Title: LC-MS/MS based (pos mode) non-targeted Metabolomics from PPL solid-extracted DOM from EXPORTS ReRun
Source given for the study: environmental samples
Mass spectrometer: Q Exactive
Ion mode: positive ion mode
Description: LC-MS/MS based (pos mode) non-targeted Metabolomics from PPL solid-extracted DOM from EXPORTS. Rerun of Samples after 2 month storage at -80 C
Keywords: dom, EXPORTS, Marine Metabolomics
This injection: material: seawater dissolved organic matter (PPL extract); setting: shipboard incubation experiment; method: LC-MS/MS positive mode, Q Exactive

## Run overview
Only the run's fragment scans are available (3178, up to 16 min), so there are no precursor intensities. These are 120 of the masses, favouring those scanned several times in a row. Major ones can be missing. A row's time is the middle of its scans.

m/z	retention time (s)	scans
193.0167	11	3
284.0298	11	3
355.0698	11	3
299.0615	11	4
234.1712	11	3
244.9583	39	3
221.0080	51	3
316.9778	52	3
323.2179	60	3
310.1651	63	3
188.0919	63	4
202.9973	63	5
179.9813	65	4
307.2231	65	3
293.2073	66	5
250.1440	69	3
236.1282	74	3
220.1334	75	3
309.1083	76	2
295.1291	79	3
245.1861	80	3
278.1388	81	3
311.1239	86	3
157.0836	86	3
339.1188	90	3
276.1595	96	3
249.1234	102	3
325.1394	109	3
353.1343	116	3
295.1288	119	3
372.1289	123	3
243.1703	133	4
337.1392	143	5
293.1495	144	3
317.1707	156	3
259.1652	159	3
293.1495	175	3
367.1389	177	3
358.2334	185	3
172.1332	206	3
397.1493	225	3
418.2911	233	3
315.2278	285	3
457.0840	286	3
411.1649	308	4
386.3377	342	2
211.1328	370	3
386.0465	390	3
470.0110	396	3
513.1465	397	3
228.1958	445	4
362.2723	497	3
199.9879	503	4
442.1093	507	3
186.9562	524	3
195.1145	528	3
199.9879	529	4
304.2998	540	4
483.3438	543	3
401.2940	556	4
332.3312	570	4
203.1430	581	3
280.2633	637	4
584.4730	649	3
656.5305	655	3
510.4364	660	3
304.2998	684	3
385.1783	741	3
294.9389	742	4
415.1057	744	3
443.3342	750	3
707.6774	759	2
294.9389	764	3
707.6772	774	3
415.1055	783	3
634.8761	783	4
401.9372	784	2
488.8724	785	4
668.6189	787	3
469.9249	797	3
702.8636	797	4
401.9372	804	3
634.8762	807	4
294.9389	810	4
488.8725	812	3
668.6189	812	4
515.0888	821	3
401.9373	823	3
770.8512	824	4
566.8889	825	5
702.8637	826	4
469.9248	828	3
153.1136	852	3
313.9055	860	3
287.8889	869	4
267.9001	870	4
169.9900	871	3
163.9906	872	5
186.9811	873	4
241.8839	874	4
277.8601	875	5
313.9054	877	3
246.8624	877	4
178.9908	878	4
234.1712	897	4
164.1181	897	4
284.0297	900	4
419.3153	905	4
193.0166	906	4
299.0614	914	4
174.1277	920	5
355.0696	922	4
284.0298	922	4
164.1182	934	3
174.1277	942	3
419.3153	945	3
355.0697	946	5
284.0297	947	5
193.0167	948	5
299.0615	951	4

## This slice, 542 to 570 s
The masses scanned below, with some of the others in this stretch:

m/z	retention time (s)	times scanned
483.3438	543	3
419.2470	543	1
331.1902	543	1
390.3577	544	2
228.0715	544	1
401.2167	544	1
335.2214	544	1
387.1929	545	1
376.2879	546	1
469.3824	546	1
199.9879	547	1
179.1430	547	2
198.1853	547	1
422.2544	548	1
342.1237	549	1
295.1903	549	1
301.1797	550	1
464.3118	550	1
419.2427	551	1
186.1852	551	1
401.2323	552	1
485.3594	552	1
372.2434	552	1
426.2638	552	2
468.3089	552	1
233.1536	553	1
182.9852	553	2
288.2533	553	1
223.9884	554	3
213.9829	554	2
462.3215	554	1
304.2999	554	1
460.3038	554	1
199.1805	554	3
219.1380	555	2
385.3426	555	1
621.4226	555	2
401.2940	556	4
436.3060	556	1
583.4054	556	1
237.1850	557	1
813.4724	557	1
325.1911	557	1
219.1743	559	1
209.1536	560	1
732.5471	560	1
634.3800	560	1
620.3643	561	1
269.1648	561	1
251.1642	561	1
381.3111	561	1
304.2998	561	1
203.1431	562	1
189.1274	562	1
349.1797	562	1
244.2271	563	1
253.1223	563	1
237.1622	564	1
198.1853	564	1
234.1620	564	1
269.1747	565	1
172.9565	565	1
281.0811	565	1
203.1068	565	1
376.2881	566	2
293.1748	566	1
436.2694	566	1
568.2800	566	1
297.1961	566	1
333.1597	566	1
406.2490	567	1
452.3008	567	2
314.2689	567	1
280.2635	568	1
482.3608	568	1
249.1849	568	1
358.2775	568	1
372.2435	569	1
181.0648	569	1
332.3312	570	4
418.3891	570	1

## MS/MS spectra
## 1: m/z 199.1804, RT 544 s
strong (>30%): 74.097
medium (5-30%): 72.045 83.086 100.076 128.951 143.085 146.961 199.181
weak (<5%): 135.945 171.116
Ion C11H23N2O+, likely [M+H]+ of C11H22N2O; structure open. Confidence 0.95. Class: Organic carbonic acids and derivatives.
Assigned peaks: 199.181 = C11H23N2O+ precursor; 100.076 = C5H10NO+ (C6H13N lost); 83.086 = C6H11+ (C5H12N2O lost); 74.097 = C4H12N+ (C7H11NO lost); 72.045 = C3H6NO+ (C8H17N lost)
Structure candidates for C11H22N2O [M+H]+, most likely first: 3-cyclohexyl-1,1-diethylurea, CCN(CC)C(=O)NC1CCCCC1: 0.45; not listed: 0.55

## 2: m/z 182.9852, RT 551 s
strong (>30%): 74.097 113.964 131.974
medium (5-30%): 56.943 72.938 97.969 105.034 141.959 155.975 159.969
Likely inorganic or metal-containing ion. Confidence 0.80.

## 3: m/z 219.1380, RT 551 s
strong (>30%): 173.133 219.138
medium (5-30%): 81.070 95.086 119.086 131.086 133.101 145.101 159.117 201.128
The ion is C14H19O2+. Confidence 1.00.
Assigned peaks: 219.138 = C14H19O2+ precursor; 201.128 = C14H17O+ (H2O lost); 173.133 = C13H17+ (CH2O2 lost); 159.117 = C12H15+ (C2H4O2 lost); 145.101 = C11H13+ (C3H6O2 lost); 133.101 = C10H13+ (C4H6O2 lost); 131.086 = C10H11+ (C4H8O2 lost); 119.086 = C9H11+ (C5H8O2 lost); 95.086 = C7H11+ (C7H8O2 lost); 81.070 = C6H9+ (C8H10O2 lost)

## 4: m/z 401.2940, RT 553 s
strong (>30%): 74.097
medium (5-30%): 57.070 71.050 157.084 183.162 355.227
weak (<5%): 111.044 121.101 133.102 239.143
Small ions: 74.097 C4H12N+, 71.050 C4H7O+, 57.070 C4H9+. Formula: undetermined. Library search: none.

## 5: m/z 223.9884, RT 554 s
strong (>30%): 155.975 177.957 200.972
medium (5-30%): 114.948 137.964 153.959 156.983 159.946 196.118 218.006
Likely inorganic or metal-containing ion. Confidence 0.80.

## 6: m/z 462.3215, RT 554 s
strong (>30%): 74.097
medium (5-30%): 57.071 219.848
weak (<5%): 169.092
Small ions: 74.097 C4H12N+. Tentative formulas, best first: C27H44NO5+ 0.45. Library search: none.

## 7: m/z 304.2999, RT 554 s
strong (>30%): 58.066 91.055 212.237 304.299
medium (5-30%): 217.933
Benzododecinium, CCCCCCCCCCCC[N+](C)(C)Cc1ccccc1 or a close isomer (C21H38N, [M]+). Confidence 0.96. Class: Benzene and substituted derivatives.
Assigned peaks: 304.299 = C21H38N+ precursor; 212.237 = C14H30N+ (C7H8 lost); 91.055 = C7H7+; 58.066 = C3H8N+

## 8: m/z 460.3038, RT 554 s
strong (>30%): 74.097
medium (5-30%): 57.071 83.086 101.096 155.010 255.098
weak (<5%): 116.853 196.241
Small ions: 101.096 C6H13O+, 83.086 C6H11+, 74.097 C4H12N+. Formula: undetermined. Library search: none.

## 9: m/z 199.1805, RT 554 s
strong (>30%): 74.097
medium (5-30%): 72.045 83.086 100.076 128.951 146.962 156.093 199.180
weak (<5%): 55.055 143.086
Ion C11H23N2O+, likely [M+H]+ of C11H22N2O; structure open. Confidence 0.95. Class: Organic carbonic acids and derivatives.
Assigned peaks: 199.180 = C11H23N2O+ precursor; 100.076 = C5H10NO+ (C6H13N lost); 83.086 = C6H11+ (C5H12N2O lost); 74.097 = C4H12N+ (C7H11NO lost); 72.045 = C3H6NO+ (C8H17N lost); 55.055 = C4H7+ (C7H16N2O lost)
Structure candidates for C11H22N2O [M+H]+, most likely first: 3-cyclohexyl-1,1-diethylurea, CCN(CC)C(=O)NC1CCCCC1: 0.45; not listed: 0.55

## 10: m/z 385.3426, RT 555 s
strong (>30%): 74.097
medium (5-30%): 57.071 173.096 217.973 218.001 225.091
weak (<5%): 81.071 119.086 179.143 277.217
Ion C22H45N2O3+, likely [M+H]+ of C22H44N2O3; structure open. Confidence 0.75.
Assigned peaks: 173.096 = C12H13O+; 74.097 = C4H12N+; 57.071 = C4H9+

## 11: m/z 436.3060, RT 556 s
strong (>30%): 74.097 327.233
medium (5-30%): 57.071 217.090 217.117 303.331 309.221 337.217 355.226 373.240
Ion formula probably C25H42NO5+. A better scan would help confirm this. Confidence 0.72.
Assigned peaks: 337.217 = C23H29O2+; 327.233 = C22H31O2+; 74.097 = C4H12N+; 57.071 = C4H9+

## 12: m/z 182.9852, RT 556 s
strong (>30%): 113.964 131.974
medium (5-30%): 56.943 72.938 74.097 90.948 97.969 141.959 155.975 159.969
Likely inorganic or metal-containing ion. Confidence 0.80.

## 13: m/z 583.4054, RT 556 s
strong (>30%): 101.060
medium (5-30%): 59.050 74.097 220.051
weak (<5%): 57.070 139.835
Small ions: 101.060 C5H9O2+, 74.097 C4H12N+. Formula: undetermined. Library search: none.

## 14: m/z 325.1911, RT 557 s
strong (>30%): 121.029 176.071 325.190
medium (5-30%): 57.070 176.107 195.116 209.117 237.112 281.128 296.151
The ion is C20H25N2O2+. Confidence 0.99. Class: Benzene and substituted derivatives.
Assigned peaks: 325.190 = C20H25N2O2+ precursor; 176.107 = C11H14NO+ (C9H11NO lost); 176.071 = C10H10NO2+ (C10H15N lost); 121.029 = C7H5O2+; 57.070 = C4H9+

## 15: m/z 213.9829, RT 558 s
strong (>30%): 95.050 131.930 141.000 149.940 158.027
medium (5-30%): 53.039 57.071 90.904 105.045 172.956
Likely inorganic or metal-containing ion. A better scan would help confirm this. Confidence 0.78.

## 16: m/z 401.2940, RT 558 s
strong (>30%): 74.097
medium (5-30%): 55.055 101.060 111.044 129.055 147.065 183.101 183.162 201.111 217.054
Small ions: 147.065 C6H11O4+, 129.055 C6H9O3+, 111.044 C6H7O2+, 101.060 C5H9O2+, 74.097 C4H12N+, 55.055 C4H7+. Formula: undetermined. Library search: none.

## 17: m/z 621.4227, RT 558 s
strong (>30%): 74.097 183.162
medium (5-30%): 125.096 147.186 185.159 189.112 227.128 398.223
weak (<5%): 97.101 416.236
Small ions: 125.096 C8H13O+, 74.097 C4H12N+. Formula: undetermined. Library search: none.

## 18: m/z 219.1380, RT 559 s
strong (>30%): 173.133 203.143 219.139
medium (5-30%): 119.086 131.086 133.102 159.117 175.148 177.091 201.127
The ion is C14H19O2+. Confidence 0.99.
Assigned peaks: 219.139 = C14H19O2+ precursor; 201.127 = C14H17O+ (H2O lost); 177.091 = C11H13O2+ (C3H6 lost); 175.148 = C13H19+ (CO2 lost); 173.133 = C13H17+ (CH2O2 lost); 159.117 = C12H15+ (C2H4O2 lost); 133.102 = C10H13+ (C4H6O2 lost); 131.086 = C10H11+ (C4H8O2 lost); 119.086 = C9H11+ (C5H8O2 lost)

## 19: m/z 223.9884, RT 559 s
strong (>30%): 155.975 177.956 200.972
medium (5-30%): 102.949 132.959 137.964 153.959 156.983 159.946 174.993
Likely inorganic or metal-containing ion. Confidence 0.80.

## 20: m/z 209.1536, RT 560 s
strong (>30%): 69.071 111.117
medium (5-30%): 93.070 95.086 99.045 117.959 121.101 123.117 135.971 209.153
The ion is C13H21O2+. Confidence 0.99.
Assigned peaks: 209.153 = C13H21O2+ precursor; 123.117 = C9H15+ (C4H6O2 lost); 121.101 = C9H13+ (C4H8O2 lost); 111.117 = C8H15+ (C5H6O2 lost); 99.045 = C5H7O2+ (C8H14 lost); 95.086 = C7H11+ (C6H10O2 lost); 93.070 = C7H9+ (C6H12O2 lost); 69.071 = C5H9+ (C8H12O2 lost)

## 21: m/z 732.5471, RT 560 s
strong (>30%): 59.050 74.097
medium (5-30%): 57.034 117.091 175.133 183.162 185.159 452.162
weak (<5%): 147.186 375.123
The ion is C36H78NO13+. Confidence 0.96. Class: Organooxygen compounds.
Assigned peaks: 175.133 = C9H19O3+; 117.091 = C6H13O2+; 59.050 = C3H7O+; 57.034 = C3H5O+

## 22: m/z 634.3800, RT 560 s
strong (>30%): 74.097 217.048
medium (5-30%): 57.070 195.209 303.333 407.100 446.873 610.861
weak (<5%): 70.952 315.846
Small ions: 74.097 C4H12N+, 57.070 C4H9+. Formula: undetermined. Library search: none.

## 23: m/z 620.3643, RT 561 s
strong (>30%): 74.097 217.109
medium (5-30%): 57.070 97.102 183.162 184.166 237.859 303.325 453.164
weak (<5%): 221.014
Small ions: 97.102 C7H13+, 74.097 C4H12N+, 57.070 C4H9+. Formula: undetermined. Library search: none.

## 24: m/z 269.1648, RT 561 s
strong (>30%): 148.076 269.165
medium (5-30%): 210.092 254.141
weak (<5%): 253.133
Michler`s ketone, C17H20N2O, [M+H]+, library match (level 2). SMILES CN(C)c1ccc(C(=O)c2ccc(N(C)C)cc2)cc1. Belongs to Benzenoids / Benzene and substituted derivatives.
Assigned peaks: 269.165 = C17H21N2O+ precursor; 254.141 = C16H18N2O+•; 253.133 = C16H17N2O+ (CH4 lost); 210.092 = C14H12NO+ (C3H9N lost); 148.076 = C9H10NO+ (piece *C(=O)c1ccc(N(C)C)cc1)

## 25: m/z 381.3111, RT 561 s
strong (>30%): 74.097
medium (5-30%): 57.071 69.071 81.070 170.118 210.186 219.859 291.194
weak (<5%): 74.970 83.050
Ion formula probably C22H41N2O3+. Confidence 0.50.
Assigned peaks: 210.186 = C13H24NO+ (C9H17NO2 lost); 170.118 = C9H16NO2+; 83.050 = C5H7O+; 81.070 = C6H9+; 74.097 = C4H12N+; 69.071 = C5H9+; 57.071 = C4H9+
Structure candidates for C22H40N2O3 [M+H]+, most likely first: CC(=O)NC(C)C(=O)C1CCCC(CCCCC(=O)NCC(C)C)CC1C: 0.11; not listed: 0.89

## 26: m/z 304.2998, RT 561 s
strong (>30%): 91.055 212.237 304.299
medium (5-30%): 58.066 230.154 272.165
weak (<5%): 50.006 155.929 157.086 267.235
Benzododecinium, CCCCCCCCCCCC[N+](C)(C)Cc1ccccc1 or a close isomer (C21H38N, [M]+). Confidence 0.93. Class: Benzene and substituted derivatives.
Assigned peaks: 304.299 = C21H38N+ precursor; 212.237 = C14H30N+ (C7H8 lost); 91.055 = C7H7+; 58.066 = C3H8N+

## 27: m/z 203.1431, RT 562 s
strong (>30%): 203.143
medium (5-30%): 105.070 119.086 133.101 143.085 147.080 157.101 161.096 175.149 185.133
The ion is C14H19O+. Confidence 1.00.
Assigned peaks: 203.143 = C14H19O+ precursor; 185.133 = C14H17+ (H2O lost); 175.149 = C13H19+ (CO lost); 161.096 = C11H13O+ (C3H6 lost); 157.101 = C12H13+ (C2H6O lost); 147.080 = C10H11O+ (C4H8 lost); 143.085 = C11H11+ (C3H8O lost); 133.101 = C10H13+ (C4H6O lost); 119.086 = C9H11+ (C5H8O lost); 105.070 = C8H9+ (C6H10O lost)

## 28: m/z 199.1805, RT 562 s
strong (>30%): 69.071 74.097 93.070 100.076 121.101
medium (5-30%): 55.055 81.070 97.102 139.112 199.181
Ion C11H23N2O+, likely [M+H]+ of C11H22N2O; structure open. A better scan would help confirm this. Confidence 0.90.
Assigned peaks: 199.181 = C11H23N2O+ precursor; 139.112 = C9H15O+ (C2H8N2 lost); 121.101 = C9H13+; 100.076 = C5H10NO+ (C6H13N lost); 97.102 = C7H13+ (C4H10N2O lost); 93.070 = C7H9+; 81.070 = C6H9+ (C5H14N2O lost); 74.097 = C4H12N+ (C7H11NO lost); 69.071 = C5H9+ (C6H14N2O lost); 55.055 = C4H7+ (C7H16N2O lost)
Structure candidates for C11H22N2O [M+H]+, most likely first: 3-cyclohexyl-1,1-diethylurea, CCN(CC)C(=O)NC1CCCCC1: 0.12; 3-(cyclopentylmethyl)-1,1-diethylurea, CCN(CC)C(=O)NCC1CCCC1: 0.03; not listed: 0.85

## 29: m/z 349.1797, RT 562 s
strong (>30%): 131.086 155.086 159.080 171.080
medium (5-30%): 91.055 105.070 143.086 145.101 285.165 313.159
The ion is C23H25O3+. Confidence 1.00.
Assigned peaks: 285.165 = C22H21+ (CH2O2 + H2O lost); 171.080 = C12H11O+ (C11H14O2 lost); 159.080 = C11H11O+ (C12H14O2 lost); 155.086 = C12H11+ (C11H14O3 lost); 145.101 = C11H13+; 143.086 = C11H11+; 131.086 = C10H11+; 105.070 = C8H9+; 91.055 = C7H7+

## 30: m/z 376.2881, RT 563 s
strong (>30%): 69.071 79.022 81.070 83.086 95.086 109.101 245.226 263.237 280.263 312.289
Small ions: 109.101 C8H13+, 95.086 C7H11+, 83.086 C6H11+, 81.070 C6H9+, 69.071 C5H9+. Tentative formulas, best first: C20H42NO3S+ 0.44. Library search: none.

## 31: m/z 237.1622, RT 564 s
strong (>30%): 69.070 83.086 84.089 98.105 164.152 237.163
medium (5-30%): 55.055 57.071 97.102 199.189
Small ions: 97.102 C7H13+, 83.086 C6H11+, 69.070 C5H9+. Formula: undetermined. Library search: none.

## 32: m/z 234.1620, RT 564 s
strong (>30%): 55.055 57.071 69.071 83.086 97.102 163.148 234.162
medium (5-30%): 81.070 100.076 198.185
Ion formula probably C12H25ClNO+. Confidence 0.54.
Assigned peaks: 234.162 = C12H25ClNO+ precursor; 198.185 = C12H24NO+ (HCl lost); 100.076 = C5H10NO+ (C7H15Cl lost); 97.102 = C7H13+ (C5H12ClNO lost); 83.086 = C6H11+ (C6H14ClNO lost); 81.070 = C6H9+; 69.071 = C5H9+ (C7H16ClNO lost); 57.071 = C4H9+ (C8H16ClNO lost); 55.055 = C4H7+ (C8H18ClNO lost)
Structure candidates for C12H24ClNO [M+H]+, most likely first: 12-chlorododecanamide, NC(=O)CCCCCCCCCCCCl: 0.37; not listed: 0.63

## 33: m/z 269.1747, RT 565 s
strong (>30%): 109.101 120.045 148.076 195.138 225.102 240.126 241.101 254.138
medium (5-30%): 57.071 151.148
The ion is C15H25O4+. A better scan would help confirm this. Much of the strong signal is not assigned to this ion.

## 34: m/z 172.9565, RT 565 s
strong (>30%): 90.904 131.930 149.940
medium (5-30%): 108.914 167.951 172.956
Likely inorganic or metal-containing ion. Confidence 0.80.

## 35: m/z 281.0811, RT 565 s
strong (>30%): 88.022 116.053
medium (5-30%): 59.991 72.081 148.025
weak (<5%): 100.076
Likely S-(diethylcarbamothioylsulfanyl) N,N-diethylcarbamothioate, CCN(CC)C(=O)SSC(=S)N(CC)CC (C10H20N2OS3, [M+H]+). Confidence 0.73.
Assigned peaks: 148.025 = C5H10NS2+ (piece *SC(=S)N(CC)CC); 116.053 = C5H10NS+ (piece *C(=S)N(CC)CC); 100.076 = C5H10NO+ (piece *C(=O)N(CC)CC); 88.022 = C3H6NS+ (C7H15NOS2 lost); 72.081 = C4H10N+ (piece *N(CC)CC); 59.991 = CH2NS+
Structure candidates for C10H20N2OS3 [M+H]+, most likely first: S-(diethylcarbamothioylsulfanyl) N,N-diethylcarbamothioate, CCN(CC)C(=O)SSC(=S)N(CC)CC: 0.73; not listed: 0.27

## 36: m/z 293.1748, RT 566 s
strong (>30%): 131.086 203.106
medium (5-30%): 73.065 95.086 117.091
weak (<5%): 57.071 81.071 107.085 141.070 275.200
Ion C17H25O4+, likely [M+H]+ of C17H24O4; structure open. Confidence 0.91.
Assigned peaks: 203.106 = C13H15O2+ (C4H10O2 lost); 131.086 = C10H11+ (C7H14O4 lost); 117.091 = C6H13O2+ (C11H12O2 lost); 107.085 = C8H11+ (C9H14O4 lost); 95.086 = C7H11+ (C10H14O4 lost); 81.071 = C6H9+; 73.065 = C4H9O+; 57.071 = C4H9+

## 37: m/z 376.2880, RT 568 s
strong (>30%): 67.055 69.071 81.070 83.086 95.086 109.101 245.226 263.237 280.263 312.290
Tentative formulas, best first: C20H42NO3S+ 0.69. The first would be C20H41NO3S as [M+H]+. If C20H42NO3S+: assigned product ions: 312.290 C19H38NO2+, 280.263 C18H34NO+, 263.237 C18H31O+, 245.226 C18H29+, 109.101 C8H13+, 95.086 C7H11+, 83.086 C6H11+, 81.070 C6H9+, 69.071 C5H9+, 67.055 C5H7+. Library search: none.

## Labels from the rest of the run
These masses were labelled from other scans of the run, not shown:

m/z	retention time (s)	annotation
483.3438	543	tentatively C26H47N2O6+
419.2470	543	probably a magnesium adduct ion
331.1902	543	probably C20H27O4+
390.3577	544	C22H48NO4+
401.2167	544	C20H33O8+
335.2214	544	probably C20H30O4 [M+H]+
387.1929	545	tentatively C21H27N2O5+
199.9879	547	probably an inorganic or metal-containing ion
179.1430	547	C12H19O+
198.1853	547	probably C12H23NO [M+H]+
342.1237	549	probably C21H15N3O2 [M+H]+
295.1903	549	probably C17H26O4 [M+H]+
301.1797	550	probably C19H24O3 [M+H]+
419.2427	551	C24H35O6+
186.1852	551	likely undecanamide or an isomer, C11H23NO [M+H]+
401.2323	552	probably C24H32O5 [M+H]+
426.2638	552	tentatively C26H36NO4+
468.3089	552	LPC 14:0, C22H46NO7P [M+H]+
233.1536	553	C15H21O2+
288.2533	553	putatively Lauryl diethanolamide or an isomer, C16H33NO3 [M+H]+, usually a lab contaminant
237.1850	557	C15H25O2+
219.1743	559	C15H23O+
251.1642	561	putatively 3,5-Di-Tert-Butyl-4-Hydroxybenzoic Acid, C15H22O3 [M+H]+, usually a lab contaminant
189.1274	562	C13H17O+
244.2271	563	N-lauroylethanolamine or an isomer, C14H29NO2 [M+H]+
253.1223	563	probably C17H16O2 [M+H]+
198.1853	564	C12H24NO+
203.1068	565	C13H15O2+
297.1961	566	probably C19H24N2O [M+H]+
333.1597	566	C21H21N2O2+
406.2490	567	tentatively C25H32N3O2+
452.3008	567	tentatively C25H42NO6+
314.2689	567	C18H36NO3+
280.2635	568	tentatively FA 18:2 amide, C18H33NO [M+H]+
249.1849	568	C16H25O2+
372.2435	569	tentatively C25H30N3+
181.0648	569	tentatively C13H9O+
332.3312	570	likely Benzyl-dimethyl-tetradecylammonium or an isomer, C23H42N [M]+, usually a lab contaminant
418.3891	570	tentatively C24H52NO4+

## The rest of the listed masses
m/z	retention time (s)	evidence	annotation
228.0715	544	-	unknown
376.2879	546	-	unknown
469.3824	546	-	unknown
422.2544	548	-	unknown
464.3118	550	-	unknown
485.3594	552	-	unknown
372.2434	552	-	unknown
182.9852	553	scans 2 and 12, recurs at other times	probably an inorganic or metal-containing ion (perhaps background, or a peak's tail)
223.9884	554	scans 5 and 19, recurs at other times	probably an inorganic or metal-containing ion (perhaps background, or a peak's tail)
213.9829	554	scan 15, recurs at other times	probably an inorganic or metal-containing ion (perhaps background, or a peak's tail)
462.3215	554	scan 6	unknown
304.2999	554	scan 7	Benzododecinium or an isomer, C21H38N [M]+, usually a lab contaminant
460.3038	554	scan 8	unknown
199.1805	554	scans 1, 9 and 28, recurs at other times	probably C11H22N2O [M+H]+ (perhaps background, or a peak's tail)
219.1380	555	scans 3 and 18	C14H19O2+
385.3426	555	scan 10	probably C22H44N2O3 [M+H]+
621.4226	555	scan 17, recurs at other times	unknown (perhaps background, or a peak's tail)
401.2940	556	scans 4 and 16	unknown
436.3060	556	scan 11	tentatively C25H42NO5+
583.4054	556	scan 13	unknown
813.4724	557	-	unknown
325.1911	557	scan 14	C20H25N2O2+
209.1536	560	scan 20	C13H21O2+
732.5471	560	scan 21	C36H78NO13+
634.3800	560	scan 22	unknown
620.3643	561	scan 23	unknown
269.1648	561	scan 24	putatively Michler`s ketone, C17H20N2O [M+H]+, usually a lab contaminant
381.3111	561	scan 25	tentatively C22H41N2O3+
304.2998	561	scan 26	Benzododecinium or an isomer, C21H38N [M]+, usually a lab contaminant
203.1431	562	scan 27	C14H19O+
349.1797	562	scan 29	C23H25O3+
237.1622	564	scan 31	unknown
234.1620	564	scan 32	tentatively C12H25ClNO+
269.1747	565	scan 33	probably C15H25O4+ (the spectrum may be mixed)
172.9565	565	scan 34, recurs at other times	probably an inorganic or metal-containing ion (perhaps background, or a peak's tail)
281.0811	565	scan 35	likely S-(diethylcarbamothioylsulfanyl) N,N-diethylcarbamothioate, C10H20N2OS3 [M+H]+, usually a lab contaminant
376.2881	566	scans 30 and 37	unknown
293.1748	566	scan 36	probably C17H24O4 [M+H]+
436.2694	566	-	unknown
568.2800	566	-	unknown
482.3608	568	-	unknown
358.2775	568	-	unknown